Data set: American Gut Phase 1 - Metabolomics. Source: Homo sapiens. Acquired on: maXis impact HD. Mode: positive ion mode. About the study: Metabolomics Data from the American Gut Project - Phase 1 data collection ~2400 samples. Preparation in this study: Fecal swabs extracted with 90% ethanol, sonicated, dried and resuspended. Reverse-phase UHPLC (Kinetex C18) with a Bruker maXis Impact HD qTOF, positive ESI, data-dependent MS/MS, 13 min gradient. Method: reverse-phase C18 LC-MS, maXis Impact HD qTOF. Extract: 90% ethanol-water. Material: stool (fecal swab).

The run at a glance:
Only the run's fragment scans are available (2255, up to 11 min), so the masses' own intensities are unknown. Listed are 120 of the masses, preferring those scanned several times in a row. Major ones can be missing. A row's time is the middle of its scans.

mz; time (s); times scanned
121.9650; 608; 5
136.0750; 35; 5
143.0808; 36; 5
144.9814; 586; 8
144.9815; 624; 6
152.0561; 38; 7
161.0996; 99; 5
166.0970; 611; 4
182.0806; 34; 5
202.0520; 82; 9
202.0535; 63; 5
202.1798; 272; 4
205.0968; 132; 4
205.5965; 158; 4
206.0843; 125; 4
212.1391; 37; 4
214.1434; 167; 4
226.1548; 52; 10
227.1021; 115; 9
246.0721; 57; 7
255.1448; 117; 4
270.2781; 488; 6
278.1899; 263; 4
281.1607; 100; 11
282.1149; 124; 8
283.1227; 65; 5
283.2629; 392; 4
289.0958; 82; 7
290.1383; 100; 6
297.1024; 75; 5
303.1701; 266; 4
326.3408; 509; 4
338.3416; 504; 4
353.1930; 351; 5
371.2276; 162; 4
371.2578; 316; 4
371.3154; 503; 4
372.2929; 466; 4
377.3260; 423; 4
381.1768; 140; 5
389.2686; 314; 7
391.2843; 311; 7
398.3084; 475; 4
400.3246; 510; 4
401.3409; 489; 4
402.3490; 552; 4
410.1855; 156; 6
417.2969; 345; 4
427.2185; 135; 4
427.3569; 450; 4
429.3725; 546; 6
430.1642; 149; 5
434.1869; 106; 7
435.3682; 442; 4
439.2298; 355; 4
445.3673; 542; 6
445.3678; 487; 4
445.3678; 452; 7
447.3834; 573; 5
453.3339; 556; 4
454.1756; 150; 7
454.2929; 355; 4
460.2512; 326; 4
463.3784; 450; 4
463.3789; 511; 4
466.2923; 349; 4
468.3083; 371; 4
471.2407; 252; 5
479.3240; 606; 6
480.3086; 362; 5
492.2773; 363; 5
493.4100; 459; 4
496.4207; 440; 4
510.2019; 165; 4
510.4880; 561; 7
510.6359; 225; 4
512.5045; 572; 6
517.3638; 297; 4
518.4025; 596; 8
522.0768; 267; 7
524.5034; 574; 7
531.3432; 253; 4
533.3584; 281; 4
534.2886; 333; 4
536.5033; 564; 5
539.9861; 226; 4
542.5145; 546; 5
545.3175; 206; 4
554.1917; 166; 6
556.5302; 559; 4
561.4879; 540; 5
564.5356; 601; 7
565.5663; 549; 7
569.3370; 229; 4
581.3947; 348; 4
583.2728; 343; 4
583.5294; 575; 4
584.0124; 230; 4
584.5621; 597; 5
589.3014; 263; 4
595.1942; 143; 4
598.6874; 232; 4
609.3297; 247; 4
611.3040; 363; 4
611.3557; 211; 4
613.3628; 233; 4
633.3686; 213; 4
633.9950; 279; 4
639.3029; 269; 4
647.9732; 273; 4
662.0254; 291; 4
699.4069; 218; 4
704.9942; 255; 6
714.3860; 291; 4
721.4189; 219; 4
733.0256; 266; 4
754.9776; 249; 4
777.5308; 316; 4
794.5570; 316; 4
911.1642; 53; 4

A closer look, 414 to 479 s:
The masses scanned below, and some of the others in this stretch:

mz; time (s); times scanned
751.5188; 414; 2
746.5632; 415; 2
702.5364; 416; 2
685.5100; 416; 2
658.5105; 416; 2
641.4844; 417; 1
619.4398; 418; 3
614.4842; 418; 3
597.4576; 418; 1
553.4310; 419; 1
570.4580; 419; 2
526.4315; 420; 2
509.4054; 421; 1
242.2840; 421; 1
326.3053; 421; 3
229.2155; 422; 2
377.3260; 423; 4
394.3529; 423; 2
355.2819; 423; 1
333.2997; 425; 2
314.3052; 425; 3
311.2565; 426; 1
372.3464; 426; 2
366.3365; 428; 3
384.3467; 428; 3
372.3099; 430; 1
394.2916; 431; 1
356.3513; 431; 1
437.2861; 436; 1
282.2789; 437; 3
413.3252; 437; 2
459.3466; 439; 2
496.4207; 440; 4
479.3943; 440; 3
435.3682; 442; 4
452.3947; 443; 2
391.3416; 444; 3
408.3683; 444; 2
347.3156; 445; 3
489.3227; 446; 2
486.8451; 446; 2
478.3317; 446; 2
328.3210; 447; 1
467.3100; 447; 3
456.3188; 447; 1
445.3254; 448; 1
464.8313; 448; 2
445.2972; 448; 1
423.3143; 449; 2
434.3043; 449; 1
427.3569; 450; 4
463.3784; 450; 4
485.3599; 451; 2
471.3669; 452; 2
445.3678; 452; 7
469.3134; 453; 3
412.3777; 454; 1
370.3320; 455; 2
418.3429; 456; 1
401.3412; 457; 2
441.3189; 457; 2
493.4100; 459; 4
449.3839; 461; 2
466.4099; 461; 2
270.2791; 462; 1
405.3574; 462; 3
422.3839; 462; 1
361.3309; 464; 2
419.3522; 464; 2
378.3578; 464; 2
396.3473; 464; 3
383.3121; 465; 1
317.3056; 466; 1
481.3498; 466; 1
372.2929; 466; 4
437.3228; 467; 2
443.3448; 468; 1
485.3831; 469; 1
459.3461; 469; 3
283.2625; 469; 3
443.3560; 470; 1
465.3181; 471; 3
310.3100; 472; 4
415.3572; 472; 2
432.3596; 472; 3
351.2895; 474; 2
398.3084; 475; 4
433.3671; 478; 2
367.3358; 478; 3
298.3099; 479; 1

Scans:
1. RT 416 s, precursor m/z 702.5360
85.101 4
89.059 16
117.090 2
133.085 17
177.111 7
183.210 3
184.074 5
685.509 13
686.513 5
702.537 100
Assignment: Tentatively CCCCCCCCCCCCCOCCOCCOCCOCCOCCOCCOCCOCCOCCOCCOCCO or a related isomer (C35H72O12, [M+NH4]+). Class: Organooxygen compounds.
Ranked candidates for C35H72O12 [M+NH4]+:
- CCCCCCCCCCCCCOCCOCCOCCOCCOCCOCCOCCOCCOCCOCCOCCO, p=0.41
- CC(C)CCCCCCCCCCOCCOCCOCCOCCOCCOCCOCCOCCOCCOCCOCCO, p=0.07
- something else, p=0.52
Assigned peaks:
- 702.537 = precursor
- 685.509 = C35H73O12+
- 183.210 = C13H27+
- 177.111 = C8H17O4+
- 133.085 = C6H13O3+
- 117.090 = C6H13O2+
- 89.059 = C4H9O2+
- 85.101 = C6H13+

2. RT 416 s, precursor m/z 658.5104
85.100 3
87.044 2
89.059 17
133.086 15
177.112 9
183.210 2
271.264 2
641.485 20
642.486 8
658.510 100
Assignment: Tentatively C13-Alcohol-10-ethoxylate, CCCCCCCCCCCCCOCCOCCOCCOCCOCCOCCOCCOCCOCCOCCO or a related isomer (C33H68O11, [M+NH4]+). Class: Organooxygen compounds.
Ranked candidates for C33H68O11 [M+NH4]+:
- C13-Alcohol-10-ethoxylate, CCCCCCCCCCCCCOCCOCCOCCOCCOCCOCCOCCOCCOCCOCCO, p=0.40
- CC(C)CCCCCCCCCCOCCOCCOCCOCCOCCOCCOCCOCCOCCOCCO, p=0.07
- something else, p=0.53
Assigned peaks:
- 658.510 = precursor
- 641.485 = C33H69O11+
- 183.210 = C13H27+
- 177.112 = C8H17O4+
- 133.086 = C6H13O3+
- 89.059 = C4H9O2+
- 87.044 = C4H7O2+
- 85.100 = C6H13+

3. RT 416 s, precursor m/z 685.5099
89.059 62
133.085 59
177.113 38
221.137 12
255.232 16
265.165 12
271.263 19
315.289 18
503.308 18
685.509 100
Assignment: Comes out with scan 1, and the two masses fit one molecule, C35H72O12, as [M+NH4]+ there and [M+H]+ here. Tentatively CCCCCCCCCCCCCOCCOCCOCCOCCOCCOCCOCCOCCOCCOCCOCCO or a related isomer (C35H72O12, [M+H]+). Class: Organooxygen compounds.
Ranked candidates for C35H72O12 [M+H]+:
- CCCCCCCCCCCCCOCCOCCOCCOCCOCCOCCOCCOCCOCCOCCOCCO, p=0.37
- CC(C)CCCCCCCCCCOCCOCCOCCOCCOCCOCCOCCOCCOCCOCCOCCO, p=0.04
- something else, p=0.59
Assigned peaks:
- 685.509 = precursor
- 503.308 = C22H47O12+
- 315.289 = C19H39O3+
- 271.263 = C17H35O2+
- 265.165 = C12H25O6+
- 255.232 = C16H31O2+
- 221.137 = C10H21O5+
- 177.113 = C8H17O4+
- 133.085 = C6H13O3+
- 89.059 = C4H9O2+

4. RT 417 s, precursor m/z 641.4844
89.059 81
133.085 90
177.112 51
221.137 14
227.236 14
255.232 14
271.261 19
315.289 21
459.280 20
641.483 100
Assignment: Appears at about the same time as scan 2, and the two masses fit one molecule, C33H68O11, as [M+NH4]+ there and [M+H]+ here. Tentatively C13-Alcohol-10-ethoxylate, CCCCCCCCCCCCCOCCOCCOCCOCCOCCOCCOCCOCCOCCOCCO or a related isomer (C33H68O11, [M+H]+). Class: Organooxygen compounds.
Ranked candidates for C33H68O11 [M+H]+:
- C13-Alcohol-10-ethoxylate, CCCCCCCCCCCCCOCCOCCOCCOCCOCCOCCOCCOCCOCCOCCO, p=0.34
- CC(C)CCCCCCCCCCOCCOCCOCCOCCOCCOCCOCCOCCOCCOCCO, p=0.03
- something else, p=0.63
Assigned peaks:
- 641.483 = precursor
- 459.280 = C20H43O11+
- 315.289 = C19H39O3+
- 271.261 = C17H35O2+
- 255.232 = C16H31O2+
- 227.236 = C15H31O+
- 221.137 = C10H21O5+
- 177.112 = C8H17O4+
- 133.085 = C6H13O3+
- 89.059 = C4H9O2+

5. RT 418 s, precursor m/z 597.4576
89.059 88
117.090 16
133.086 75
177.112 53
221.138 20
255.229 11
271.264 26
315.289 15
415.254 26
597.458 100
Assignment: C31H65O10+; most likely C31H64O10 as [M+H]+. No structure assigned. Class: Organooxygen compounds.
Ranked candidates for C31H64O10 [M+H]+:
- CCCCCCCCCCCCCOCCOCCOCCOCCOCCOCCOCCOCCOCCO, p=0.35
- CCCCCCCCCCC(C)COCCOCCOCCOCCOCCOCCOCCOCCOCCO, p=0.04
- CC(C)CCCCCCCCCCOCCOCCOCCOCCOCCOCCOCCOCCOCCO, p=0.04
- CCCCCCCC(CCCCC)OCCOCCOCCOCCOCCOCCOCCOCCOCCO, p=0.03
- something else, p=0.54
Assigned peaks:
- 597.458 = precursor
- 415.254 = C18H39O10+
- 315.289 = C19H39O3+
- 271.264 = C17H35O2+
- 221.138 = C10H21O5+
- 177.112 = C8H17O4+
- 133.086 = C6H13O3+
- 117.090 = C6H13O2+
- 89.059 = C4H9O2+

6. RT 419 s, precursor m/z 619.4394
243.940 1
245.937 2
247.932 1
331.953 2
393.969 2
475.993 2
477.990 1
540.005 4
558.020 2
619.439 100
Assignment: Elutes with scan 5, and together they fit one molecule, C31H64O10, as [M+H]+ there and [M+Na]+ here. That would make the ion C31H64NaO10+.

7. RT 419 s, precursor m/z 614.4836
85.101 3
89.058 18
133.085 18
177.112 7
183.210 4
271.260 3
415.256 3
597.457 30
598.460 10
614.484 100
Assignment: Appears at about the same time as scan 5, and the two masses fit one molecule, C31H64O10, as [M+H]+ there and [M+NH4]+ here. Tentatively CCCCCCCCCCCCCOCCOCCOCCOCCOCCOCCOCCOCCOCCO or a related isomer (C31H64O10, [M+NH4]+). Class: Organooxygen compounds.
Ranked candidates for C31H64O10 [M+NH4]+:
- CCCCCCCCCCCCCOCCOCCOCCOCCOCCOCCOCCOCCOCCO, p=0.37
- CC(C)CCCCCCCCCCOCCOCCOCCOCCOCCOCCOCCOCCOCCO, p=0.06
- CCCCCCCCCCC(C)COCCOCCOCCOCCOCCOCCOCCOCCOCCO, p=0.04
- something else, p=0.53
Assigned peaks:
- 614.484 = precursor
- 597.457 = C31H65O10+
- 183.210 = C13H27+
- 177.112 = C8H17O4+
- 133.085 = C6H13O3+
- 89.058 = C4H9O2+
- 85.101 = C6H13+

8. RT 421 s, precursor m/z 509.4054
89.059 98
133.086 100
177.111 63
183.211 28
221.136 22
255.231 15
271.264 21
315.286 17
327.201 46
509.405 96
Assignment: C27H57O8+; most likely C27H56O8 as [M+H]+. No structure assigned.
Ranked candidates for C27H56O8 [M+H]+:
- CCCCCCCCCCCCCOCCOCCOCCOCCOCCOCCOCCO, p=0.27
- CC(C)CCCCCCCCCCOCCOCCOCCOCCOCCOCCOCCO, p=0.11
- something else, p=0.62
Assigned peaks:
- 509.405 = precursor
- 327.201 = C14H31O8+
- 271.264 = C17H35O2+
- 255.231 = C16H31O2+
- 183.211 = C13H27+

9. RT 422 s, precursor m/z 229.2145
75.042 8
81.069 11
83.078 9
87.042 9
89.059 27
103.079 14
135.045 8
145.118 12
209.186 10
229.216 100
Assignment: Ion formula probably C14H29O2+. A better scan would help confirm this.

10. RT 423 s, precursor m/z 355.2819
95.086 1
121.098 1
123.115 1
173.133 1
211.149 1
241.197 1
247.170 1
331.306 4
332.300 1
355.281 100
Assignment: Ion formula probably C21H39O4+. A better scan would help confirm this.

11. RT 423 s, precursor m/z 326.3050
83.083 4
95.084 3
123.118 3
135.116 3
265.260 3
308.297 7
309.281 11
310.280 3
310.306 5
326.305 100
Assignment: Composition C20H40NO2+; not identified further. A better scan would help confirm this.

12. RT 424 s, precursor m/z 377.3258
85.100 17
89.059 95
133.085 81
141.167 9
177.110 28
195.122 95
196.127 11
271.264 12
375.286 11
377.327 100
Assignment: C21H45O5+; most likely C21H44O5 as [M+H]+. No structure assigned. A better scan would help confirm this.
Ranked candidates for C21H44O5 [M+H]+:
- 2-[2-[2-(2-tridecoxyethoxy)ethoxy]ethoxy]ethanol, CCCCCCCCCCCCCOCCOCCOCCOCCO, p=0.24
- something else, p=0.76
Assigned peaks:
- 377.327 = precursor
- 271.264 = C17H35O2+
- 195.122 = C8H19O5+
- 85.100 = C6H13+

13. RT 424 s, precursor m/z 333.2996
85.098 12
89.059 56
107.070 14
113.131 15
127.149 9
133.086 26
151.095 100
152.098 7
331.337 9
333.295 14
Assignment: Tentatively 2-[2-(2-tridecoxyethoxy)ethoxy]ethanol, CCCCCCCCCCCCCOCCOCCOCCO or a related isomer (C19H40O4, [M+H]+). Class: Organooxygen compounds. A better scan would help confirm this.
Assigned peaks:
- 151.095 = C6H15O4+
- 107.070 = C4H11O3+

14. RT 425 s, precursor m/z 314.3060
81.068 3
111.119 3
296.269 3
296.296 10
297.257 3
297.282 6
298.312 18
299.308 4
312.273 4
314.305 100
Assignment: C19H40NO2+; most likely C19H39NO2 as [M+H]+. No structure assigned.

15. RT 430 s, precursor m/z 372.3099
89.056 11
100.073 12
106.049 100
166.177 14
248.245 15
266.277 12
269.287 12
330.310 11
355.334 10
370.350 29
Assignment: Ion formula probably C21H42NO4+.

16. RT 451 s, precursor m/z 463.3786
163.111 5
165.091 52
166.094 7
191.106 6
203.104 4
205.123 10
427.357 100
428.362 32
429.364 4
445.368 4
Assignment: Tentatively Cc1c(C)c2c(c(C)c1O)CCC(C)(CCCC(C)CCCC(C)(O)CCCC(C)(C)O)O2 or a related isomer (C29H50O4, [M+H]+). Class: Prenol lipids.
Ranked candidates for C29H50O4 [M+H]+:
- Cc1c(C)c2c(c(C)c1O)CCC(C)(CCCC(C)CCCC(C)(O)CCCC(C)(C)O)O2, p=0.37
- CC1=C(C)C(=O)C(CCC(C)(O)CCCC(C)CCCC(C)CCCC(C)(C)O)=C(C)C1=O, p=0.10
- Cc1c(C)c2c(c(C)c1O)CCC(C)(CCCC(C)CC(O)CC(C)CCCC(C)(C)O)O2, p=0.09
- Cc1c(C)c2c(c(C)c1O)CC(O)C(C)(CCCC(C)CCCC(C)CCCC(C)CO)O2 (in silico), p=0.04
- something else, p=0.40
Assigned peaks:
- 445.368 = C29H49O3+
- 427.357 = C29H47O2+
- 205.123 = C13H17O2+
- 191.106 = C12H15O2+
- 165.091 = C10H13O2+
- 163.111 = C11H15O+

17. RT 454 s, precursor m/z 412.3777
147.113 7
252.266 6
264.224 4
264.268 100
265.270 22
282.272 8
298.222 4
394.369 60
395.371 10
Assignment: Tentatively the lipid Cer 25:1;O2 (C25H49NO3, [M+H]+).
Assigned peaks:
- 394.369 = C25H48NO2+
- 264.268 = C18H34N+
- 252.266 = C17H34N+

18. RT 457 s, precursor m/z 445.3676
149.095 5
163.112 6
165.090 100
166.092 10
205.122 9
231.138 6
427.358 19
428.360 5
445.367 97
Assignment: Comes out with scan 16, and the two masses fit one molecule, C29H50O4, as [M+H]+ there and [M+H-H2O]+ here. The ion is then C29H49O3+.
Assigned peaks:
- 445.367 = precursor
- 427.358 = C29H47O2+
- 231.138 = C15H19O2+
- 205.122 = C13H17O2+
- 165.090 = C10H13O2+
- 163.112 = C11H15O+
- 149.095 = C10H13O+

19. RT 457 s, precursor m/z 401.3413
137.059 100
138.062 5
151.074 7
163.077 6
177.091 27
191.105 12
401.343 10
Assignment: Composition C27H45O2+; not identified further. Class: Prenol lipids.
Assigned peaks:
- 401.343 = precursor
- 191.105 = C12H15O2+
- 177.091 = C11H13O2+
- 137.059 = C8H9O2+

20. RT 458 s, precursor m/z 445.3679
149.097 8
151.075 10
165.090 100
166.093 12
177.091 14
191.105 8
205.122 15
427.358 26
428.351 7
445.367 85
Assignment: Elutes with scan 16, and together they fit one molecule, C29H50O4, as [M+H]+ there and [M+H-H2O]+ here. That would make the ion C29H49O3+.
Assigned peaks:
- 445.367 = precursor
- 427.358 = C29H47O2+
- 205.122 = C13H17O2+
- 191.105 = C12H15O2+
- 177.091 = C11H13O2+
- 165.090 = C10H13O2+
- 151.075 = C9H11O2+

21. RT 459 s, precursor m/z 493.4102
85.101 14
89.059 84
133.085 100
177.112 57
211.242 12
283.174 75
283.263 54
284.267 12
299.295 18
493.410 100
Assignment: C27H57O7+; most likely C27H56O7 as [M+H]+. No structure assigned. Class: Organooxygen compounds.
Ranked candidates for C27H56O7 [M+H]+:
- CCCCCCCCCCCCCCCOCCOCCOCCOCCOCCOCCO, p=0.45
- CC(C)CCCC(C)CCCC(C)CCOCCOCCOCCOCCOCCOCCO, p=0.04
- something else, p=0.51
Assigned peaks:
- 493.410 = precursor
- 299.295 = C19H39O2+
- 283.174 = C12H27O7+
- 211.242 = C15H31+
- 85.101 = C6H13+

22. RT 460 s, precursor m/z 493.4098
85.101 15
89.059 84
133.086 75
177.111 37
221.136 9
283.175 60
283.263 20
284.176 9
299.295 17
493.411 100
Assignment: C27H57O7+; most likely C27H56O7 as [M+H]+. No structure assigned. Class: Organooxygen compounds.
Ranked candidates for C27H56O7 [M+H]+:
- CCCCCCCCCCCCCCCOCCOCCOCCOCCOCCOCCO, p=0.45
- something else, p=0.55
Assigned peaks:
- 493.411 = precursor
- 299.295 = C19H39O2+
- 283.175 = C12H27O7+
- 85.101 = C6H13+

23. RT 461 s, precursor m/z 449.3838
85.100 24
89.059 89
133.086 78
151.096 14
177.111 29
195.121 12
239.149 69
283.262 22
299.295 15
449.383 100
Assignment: Composition C25H53O6+; not identified further. Class: Organooxygen compounds.
Assigned peaks:
- 449.383 = precursor
- 299.295 = C19H39O2+
- 239.149 = C10H23O6+
- 151.096 = C6H15O4+

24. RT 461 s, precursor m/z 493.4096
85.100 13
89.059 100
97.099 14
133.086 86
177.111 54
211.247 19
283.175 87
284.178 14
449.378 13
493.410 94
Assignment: C27H57O7+; most likely C27H56O7 as [M+H]+. No structure assigned. Class: Organooxygen compounds.
Ranked candidates for C27H56O7 [M+H]+:
- CCCCCCCCCCCCCCCOCCOCCOCCOCCOCCOCCO, p=0.45
- CC(C)CCCC(C)CCCC(C)CCOCCOCCOCCOCCOCCOCCO, p=0.04
- something else, p=0.51
Assigned peaks:
- 493.410 = precursor
- 283.175 = C12H27O7+
- 85.100 = C6H13+

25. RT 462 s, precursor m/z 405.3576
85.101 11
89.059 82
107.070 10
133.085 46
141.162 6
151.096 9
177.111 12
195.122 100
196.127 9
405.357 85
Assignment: Composition C23H49O5+; not identified further. Class: Organooxygen compounds.
Assigned peaks:
- 405.357 = precursor
- 195.122 = C8H19O5+
- 151.096 = C6H15O4+
- 107.070 = C4H11O3+
- 85.101 = C6H13+

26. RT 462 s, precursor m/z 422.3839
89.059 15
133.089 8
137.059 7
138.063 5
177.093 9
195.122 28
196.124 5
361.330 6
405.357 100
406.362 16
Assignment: Tentatively 2-[2-[2-(2-pentadecoxyethoxy)ethoxy]ethoxy]ethanol, CCCCCCCCCCCCCCCOCCOCCOCCOCCO or a related isomer (C23H48O5, [M+NH4]+). Class: Organooxygen compounds.
Assigned peaks:
- 405.357 = C23H49O5+
- 361.330 = C21H45O4+
- 195.122 = C8H19O5+

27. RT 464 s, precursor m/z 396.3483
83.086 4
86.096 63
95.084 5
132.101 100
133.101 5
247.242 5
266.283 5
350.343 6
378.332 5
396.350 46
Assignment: Level 3: C24H45NO3 | [M+H]+ | FA 18:1 amide of leucine or isomer. The chain is known only by its carbons and double bonds. Belongs to N-acyl amide.
Assigned peaks:
- 396.350 = precursor
- 247.242 = C18H31+
- 133.101 = C10H13+
- 132.101 = C6H14NO2+
- 95.084 = C7H11+
- 86.096 = C5H12N+
- 83.086 = C6H11+

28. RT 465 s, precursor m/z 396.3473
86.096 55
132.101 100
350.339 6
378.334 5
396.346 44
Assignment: Composition C24H46NO3+; not identified further. Class: Carboxylic acids and derivatives.
Assigned peaks:
- 396.346 = precursor
- 378.334 = C24H44NO2+
- 350.339 = C23H44NO+
- 132.101 = C6H14NO2+
- 86.096 = C5H12N+

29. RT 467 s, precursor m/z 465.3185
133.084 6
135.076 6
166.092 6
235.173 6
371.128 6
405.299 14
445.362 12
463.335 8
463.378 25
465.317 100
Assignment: Ion formula probably C27H45O6+. A better scan would help confirm this.

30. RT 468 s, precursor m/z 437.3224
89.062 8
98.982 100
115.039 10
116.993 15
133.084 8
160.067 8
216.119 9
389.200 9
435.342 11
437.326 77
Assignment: Fragments with one fitting formula: 115.039 C5H7O3+.

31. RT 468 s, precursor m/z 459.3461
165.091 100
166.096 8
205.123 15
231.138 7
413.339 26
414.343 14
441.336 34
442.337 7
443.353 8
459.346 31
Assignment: C29H47O4+; most likely C29H46O4 as [M+H]+. No structure assigned. Class: Prenol lipids.
Assigned peaks:
- 459.346 = precursor
- 441.336 = C29H45O3+
- 413.339 = C28H45O2+
- 231.138 = C15H19O2+
- 165.091 = C10H13O2+

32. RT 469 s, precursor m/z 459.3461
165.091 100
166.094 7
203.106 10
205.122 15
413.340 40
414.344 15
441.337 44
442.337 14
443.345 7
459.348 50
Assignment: Composition C29H47O4+; not identified further. Class: Prenol lipids.
Assigned peaks:
- 459.348 = precursor
- 441.337 = C29H45O3+
- 413.340 = C28H45O2+
- 205.122 = C13H17O2+
- 203.106 = C13H15O2+
- 165.091 = C10H13O2+

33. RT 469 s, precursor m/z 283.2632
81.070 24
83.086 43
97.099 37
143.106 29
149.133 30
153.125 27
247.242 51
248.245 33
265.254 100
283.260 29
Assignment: Tentatively the lipid FA 18:1 (C18H34O2, [M+H]+).

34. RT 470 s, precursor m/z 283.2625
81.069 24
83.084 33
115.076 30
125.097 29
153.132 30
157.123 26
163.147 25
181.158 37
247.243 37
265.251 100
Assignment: Composition C18H35O2+; not identified further. A better scan would help confirm this.

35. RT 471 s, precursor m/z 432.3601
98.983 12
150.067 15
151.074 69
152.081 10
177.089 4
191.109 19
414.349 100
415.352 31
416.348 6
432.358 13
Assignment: Ion formula probably C26H46N3O2+. A better scan would help confirm this.
Assigned peaks:
- 432.358 = precursor
- 414.349 = C26H44N3O+
- 152.081 = C7H10N3O+
- 151.074 = C7H9N3O+•
- 150.067 = C9H10O2+•

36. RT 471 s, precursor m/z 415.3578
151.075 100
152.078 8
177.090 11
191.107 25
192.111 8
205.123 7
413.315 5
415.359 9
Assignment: Ion formula probably C28H47O2+. Class: Prenol lipids.
Ranked candidates for C28H46O2 [M+H]+:
- CC(C)=CCCC(C)CCCC(C)CCCC1(C)CCc2cc(O)c(C)c(C)c2O1, p=0.28
- CC(C)=CCCC(C)CCCC(C)CCCC1(C)CCc2c(C)c(O)cc(C)c2O1, p=0.13
- something else, p=0.59
Assigned peaks:
- 415.359 = precursor
- 205.123 = C13H17O2+
- 191.107 = C12H15O2+
- 177.090 = C11H13O2+
- 151.075 = C9H11O2+

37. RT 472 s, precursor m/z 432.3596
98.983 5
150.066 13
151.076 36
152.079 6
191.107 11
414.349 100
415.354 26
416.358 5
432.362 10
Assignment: Ion formula probably C26H46N3O2+. A better scan would help confirm this.
Assigned peaks:
- 432.362 = precursor
- 414.349 = C26H44N3O+
- 191.107 = C12H15O2+
- 151.076 = C9H11O2+
- 150.066 = C7H8N3O+

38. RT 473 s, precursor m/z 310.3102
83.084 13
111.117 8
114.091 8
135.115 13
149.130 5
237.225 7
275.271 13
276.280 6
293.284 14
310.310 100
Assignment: Tentatively the lipid FA 20:1 amide (C20H39NO, [M+H]+).

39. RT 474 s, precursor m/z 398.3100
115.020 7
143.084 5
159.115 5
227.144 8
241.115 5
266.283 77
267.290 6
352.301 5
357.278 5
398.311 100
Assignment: Fragments with one fitting formula: 143.084 C11H11+.

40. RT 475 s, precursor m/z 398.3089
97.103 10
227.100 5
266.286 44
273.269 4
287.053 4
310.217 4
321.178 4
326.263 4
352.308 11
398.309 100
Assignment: Unknown.

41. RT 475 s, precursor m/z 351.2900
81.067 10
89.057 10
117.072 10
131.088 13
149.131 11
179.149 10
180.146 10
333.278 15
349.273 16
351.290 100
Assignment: Ion formula probably C22H39O3+.

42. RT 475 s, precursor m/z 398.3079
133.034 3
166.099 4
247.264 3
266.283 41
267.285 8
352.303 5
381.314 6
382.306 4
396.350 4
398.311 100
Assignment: Mass differences fit CH2O2 to 352.303.

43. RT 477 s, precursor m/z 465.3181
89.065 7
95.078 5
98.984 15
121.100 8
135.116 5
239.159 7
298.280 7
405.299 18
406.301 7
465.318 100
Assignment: Ion formula probably C25H46NaO6+. A better scan would help confirm this.

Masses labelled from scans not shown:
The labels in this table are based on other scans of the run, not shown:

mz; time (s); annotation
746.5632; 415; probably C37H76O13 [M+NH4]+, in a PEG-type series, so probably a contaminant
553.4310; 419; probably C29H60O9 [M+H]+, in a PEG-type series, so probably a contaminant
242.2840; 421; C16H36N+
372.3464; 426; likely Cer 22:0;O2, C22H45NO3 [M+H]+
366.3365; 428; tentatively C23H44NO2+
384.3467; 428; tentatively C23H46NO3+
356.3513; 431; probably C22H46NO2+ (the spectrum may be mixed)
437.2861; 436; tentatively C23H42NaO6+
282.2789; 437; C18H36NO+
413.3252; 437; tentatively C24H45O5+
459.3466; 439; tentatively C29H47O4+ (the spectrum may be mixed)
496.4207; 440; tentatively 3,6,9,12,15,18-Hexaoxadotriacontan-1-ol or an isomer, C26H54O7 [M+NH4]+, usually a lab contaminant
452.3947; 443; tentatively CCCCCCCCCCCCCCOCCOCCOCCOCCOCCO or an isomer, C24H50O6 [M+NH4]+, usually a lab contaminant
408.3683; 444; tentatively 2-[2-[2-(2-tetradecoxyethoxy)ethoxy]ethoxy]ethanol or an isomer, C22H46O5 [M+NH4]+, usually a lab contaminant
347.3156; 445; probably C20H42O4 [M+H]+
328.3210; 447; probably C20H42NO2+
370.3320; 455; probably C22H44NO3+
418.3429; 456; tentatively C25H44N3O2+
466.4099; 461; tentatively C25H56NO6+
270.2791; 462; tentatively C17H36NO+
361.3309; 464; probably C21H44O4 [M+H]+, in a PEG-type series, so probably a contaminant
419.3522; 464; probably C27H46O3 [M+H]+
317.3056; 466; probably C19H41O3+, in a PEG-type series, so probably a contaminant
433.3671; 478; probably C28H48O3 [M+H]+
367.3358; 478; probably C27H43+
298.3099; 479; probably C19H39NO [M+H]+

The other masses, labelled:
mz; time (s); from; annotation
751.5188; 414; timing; probably [M+Na]+ of the molecule that gives 746.5632 (C37H76O13), in a PEG-type series, so probably a contaminant
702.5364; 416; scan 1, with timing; probably [M+NH4]+ of the molecule that gives 685.5100 (C35H72O12), usually a lab contaminant
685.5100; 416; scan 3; tentatively CCCCCCCCCCCCCOCCOCCOCCOCCOCCOCCOCCOCCOCCOCCOCCO or an isomer, C35H72O12 [M+H]+, usually a lab contaminant
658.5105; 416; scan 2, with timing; probably [M+NH4]+ of the molecule that gives 641.4844 (tentatively C13-Alcohol-10-ethoxylate or an isomer), usually a lab contaminant
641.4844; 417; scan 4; tentatively C13-Alcohol-10-ethoxylate or an isomer, C33H68O11 [M+H]+, usually a lab contaminant
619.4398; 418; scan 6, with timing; probably [M+Na]+ of the molecule that gives 614.4842 (tentatively CCCCCCCCCCCCCOCCOCCOCCOCCOCCOCCOCCOCCOCCO or an isomer), usually a lab contaminant
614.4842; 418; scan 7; tentatively CCCCCCCCCCCCCOCCOCCOCCOCCOCCOCCOCCOCCOCCO or an isomer, C31H64O10 [M+NH4]+, usually a lab contaminant
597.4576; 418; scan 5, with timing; probably [M+H]+ of the molecule that gives 614.4842 (tentatively CCCCCCCCCCCCCOCCOCCOCCOCCOCCOCCOCCOCCOCCO or an isomer), usually a lab contaminant
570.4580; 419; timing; probably [M+NH4]+ of the molecule that gives 553.4310 (C29H60O9), in a PEG-type series, so probably a contaminant
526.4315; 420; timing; probably [M+NH4]+ of the molecule that gives 509.4054 (C27H56O8), in a PEG-type series, so probably a contaminant
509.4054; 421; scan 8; probably C27H56O8 [M+H]+, in a PEG-type series, so probably a contaminant
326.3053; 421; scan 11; probably C20H40NO2+
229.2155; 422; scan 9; tentatively C14H29O2+
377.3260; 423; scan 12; probably C21H44O5 [M+H]+
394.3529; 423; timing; probably [M+NH4]+ of the molecule that gives 377.3260 (C21H44O5)
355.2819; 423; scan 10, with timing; tentatively C21H39O4+, though it may just be [M+Na]+ of the molecule that gives 333.2997 (tentatively 2-[2-(2-tridecoxyethoxy)ethoxy]ethanol or an isomer), usually a lab contaminant
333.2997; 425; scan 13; tentatively 2-[2-(2-tridecoxyethoxy)ethoxy]ethanol or an isomer, C19H40O4 [M+H]+, usually a lab contaminant
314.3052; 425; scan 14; probably C19H39NO2 [M+H]+
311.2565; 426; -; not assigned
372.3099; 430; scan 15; tentatively C21H42NO4+
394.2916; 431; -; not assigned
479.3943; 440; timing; probably [M+H]+ of the molecule that gives 496.4207 (tentatively 3,6,9,12,15,18-Hexaoxadotriacontan-1-ol or an isomer), usually a lab contaminant
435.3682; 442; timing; probably [M+H]+ of the molecule that gives 452.3947 (tentatively CCCCCCCCCCCCCCOCCOCCOCCOCCOCCO or an isomer), usually a lab contaminant
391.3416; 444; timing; probably [M+H]+ of the molecule that gives 408.3683 (C22H46O5), usually a lab contaminant
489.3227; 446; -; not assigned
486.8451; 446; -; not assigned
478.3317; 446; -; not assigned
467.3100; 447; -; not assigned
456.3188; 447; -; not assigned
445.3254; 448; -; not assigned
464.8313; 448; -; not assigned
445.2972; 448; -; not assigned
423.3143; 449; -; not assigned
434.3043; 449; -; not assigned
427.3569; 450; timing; probably [M+H-2H2O]+ of the molecule that gives 463.3784 (C29H50O4)
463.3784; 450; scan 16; tentatively Cc1c(C)c2c(c(C)c1O)CCC(C)(CCCC(C)CCCC(C)(O)CCCC(C)(C)O)O2 or an isomer, C29H50O4 [M+H]+
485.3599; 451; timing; probably [M+Na]+ of the molecule that gives 463.3784 (C29H50O4)
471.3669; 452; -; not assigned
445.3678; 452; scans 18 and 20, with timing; probably [M+H-H2O]+ of the molecule that gives 463.3784 (C29H50O4)
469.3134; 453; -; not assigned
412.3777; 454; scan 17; tentatively Cer 25:1;O2, C25H49NO3 [M+H]+
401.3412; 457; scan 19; C27H45O2+
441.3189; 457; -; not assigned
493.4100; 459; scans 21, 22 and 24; probably C27H56O7 [M+H]+, in a PEG-type series, so probably a contaminant
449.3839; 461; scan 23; C25H53O6+, in a PEG-type series, so probably a contaminant
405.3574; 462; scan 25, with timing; probably [M+H]+ of the molecule that gives 422.3839 (C23H48O5), usually a lab contaminant
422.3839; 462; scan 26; tentatively 2-[2-[2-(2-pentadecoxyethoxy)ethoxy]ethoxy]ethanol or an isomer, C23H48O5 [M+NH4]+, usually a lab contaminant
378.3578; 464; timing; probably [M+NH4]+ of the molecule that gives 361.3309 (C21H44O4), in a PEG-type series, so probably a contaminant
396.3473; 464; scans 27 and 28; tentatively FA 18:1 amide of leucine or an isomer, C24H45NO3 [M+H]+
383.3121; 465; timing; probably [M+Na]+ of the molecule that gives 361.3309 (C21H44O4), in a PEG-type series, so probably a contaminant
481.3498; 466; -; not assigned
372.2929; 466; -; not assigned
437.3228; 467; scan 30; not assigned
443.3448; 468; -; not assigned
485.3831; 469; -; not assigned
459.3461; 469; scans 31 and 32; probably C29H46O4 [M+H]+
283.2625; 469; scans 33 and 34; tentatively FA 18:1, C18H34O2 [M+H]+
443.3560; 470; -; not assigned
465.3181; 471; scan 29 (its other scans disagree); tentatively C27H45O6+
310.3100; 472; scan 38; tentatively FA 20:1 amide, C20H39NO [M+H]+
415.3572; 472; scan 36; tentatively C28H47O2+
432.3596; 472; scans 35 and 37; tentatively C26H46N3O2+
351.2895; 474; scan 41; tentatively C22H39O3+
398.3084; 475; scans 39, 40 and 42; not assigned

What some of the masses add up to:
- At 415 s, 2 masses probably come from one molecule, C37H76O13, in a PEG-type series, so probably a contaminant: 746.5632 [M+NH4]+ and 751.5188 [M+Na]+.
- At 416 s, 2 masses probably come from one molecule, tentatively CCCCCCCCCCCCCOCCOCCOCCOCCOCCOCCOCCOCCOCCOCCOCCO or an isomer (C35H72O12), usually a lab contaminant: 685.5100 [M+H]+ and 702.5364 [M+NH4]+.
- At 417 s, 2 masses probably come from one molecule, tentatively C13-Alcohol-10-ethoxylate or an isomer (C33H68O11), usually a lab contaminant: 641.4844 [M+H]+ and 658.5105 [M+NH4]+.
- At 418 s, 3 masses probably come from one molecule, tentatively CCCCCCCCCCCCCOCCOCCOCCOCCOCCOCCOCCOCCOCCO or an isomer (C31H64O10), usually a lab contaminant: 614.4842 [M+NH4]+, 597.4576 [M+H]+ and 619.4398 [M+Na]+.
- At 419 s, 2 masses probably come from one molecule, C29H60O9, in a PEG-type series, so probably a contaminant: 553.4310 [M+H]+ and 570.4580 [M+NH4]+.
- At 421 s, 2 masses probably come from one molecule, C27H56O8, in a PEG-type series, so probably a contaminant: 509.4054 [M+H]+ and 526.4315 [M+NH4]+.
- At 423 s, 2 masses probably come from one molecule, C21H44O5: 377.3260 [M+H]+ and 394.3529 [M+NH4]+.
- At 440 s, 2 masses probably come from one molecule, tentatively 3,6,9,12,15,18-Hexaoxadotriacontan-1-ol or an isomer (C26H54O7), usually a lab contaminant: 496.4207 [M+NH4]+ and 479.3943 [M+H]+.
- At 443 s, 2 masses probably come from one molecule, tentatively CCCCCCCCCCCCCCOCCOCCOCCOCCOCCO or an isomer (C24H50O6), usually a lab contaminant: 452.3947 [M+NH4]+ and 435.3682 [M+H]+.
- At 444 s, 2 masses probably come from one molecule, tentatively 2-[2-[2-(2-tetradecoxyethoxy)ethoxy]ethoxy]ethanol or an isomer (C22H46O5), usually a lab contaminant: 408.3683 [M+NH4]+ and 391.3416 [M+H]+.
- At 450 s, 4 masses probably come from one molecule, tentatively Cc1c(C)c2c(c(C)c1O)CCC(C)(CCCC(C)CCCC(C)(O)CCCC(C)(C)O)O2 or an isomer (C29H50O4): 463.3784 [M+H]+, 485.3599 [M+Na]+, 445.3678 [M+H-H2O]+ and 427.3569 [M+H-2H2O]+.
- At 462 s, 2 masses probably come from one molecule, tentatively 2-[2-[2-(2-pentadecoxyethoxy)ethoxy]ethoxy]ethanol or an isomer (C23H48O5), usually a lab contaminant: 422.3839 [M+NH4]+ and 405.3574 [M+H]+.
- At 464 s, 3 masses probably come from one molecule, C21H44O4, in a PEG-type series, so probably a contaminant: 361.3309 [M+H]+, 383.3121 [M+Na]+ and 378.3578 [M+NH4]+.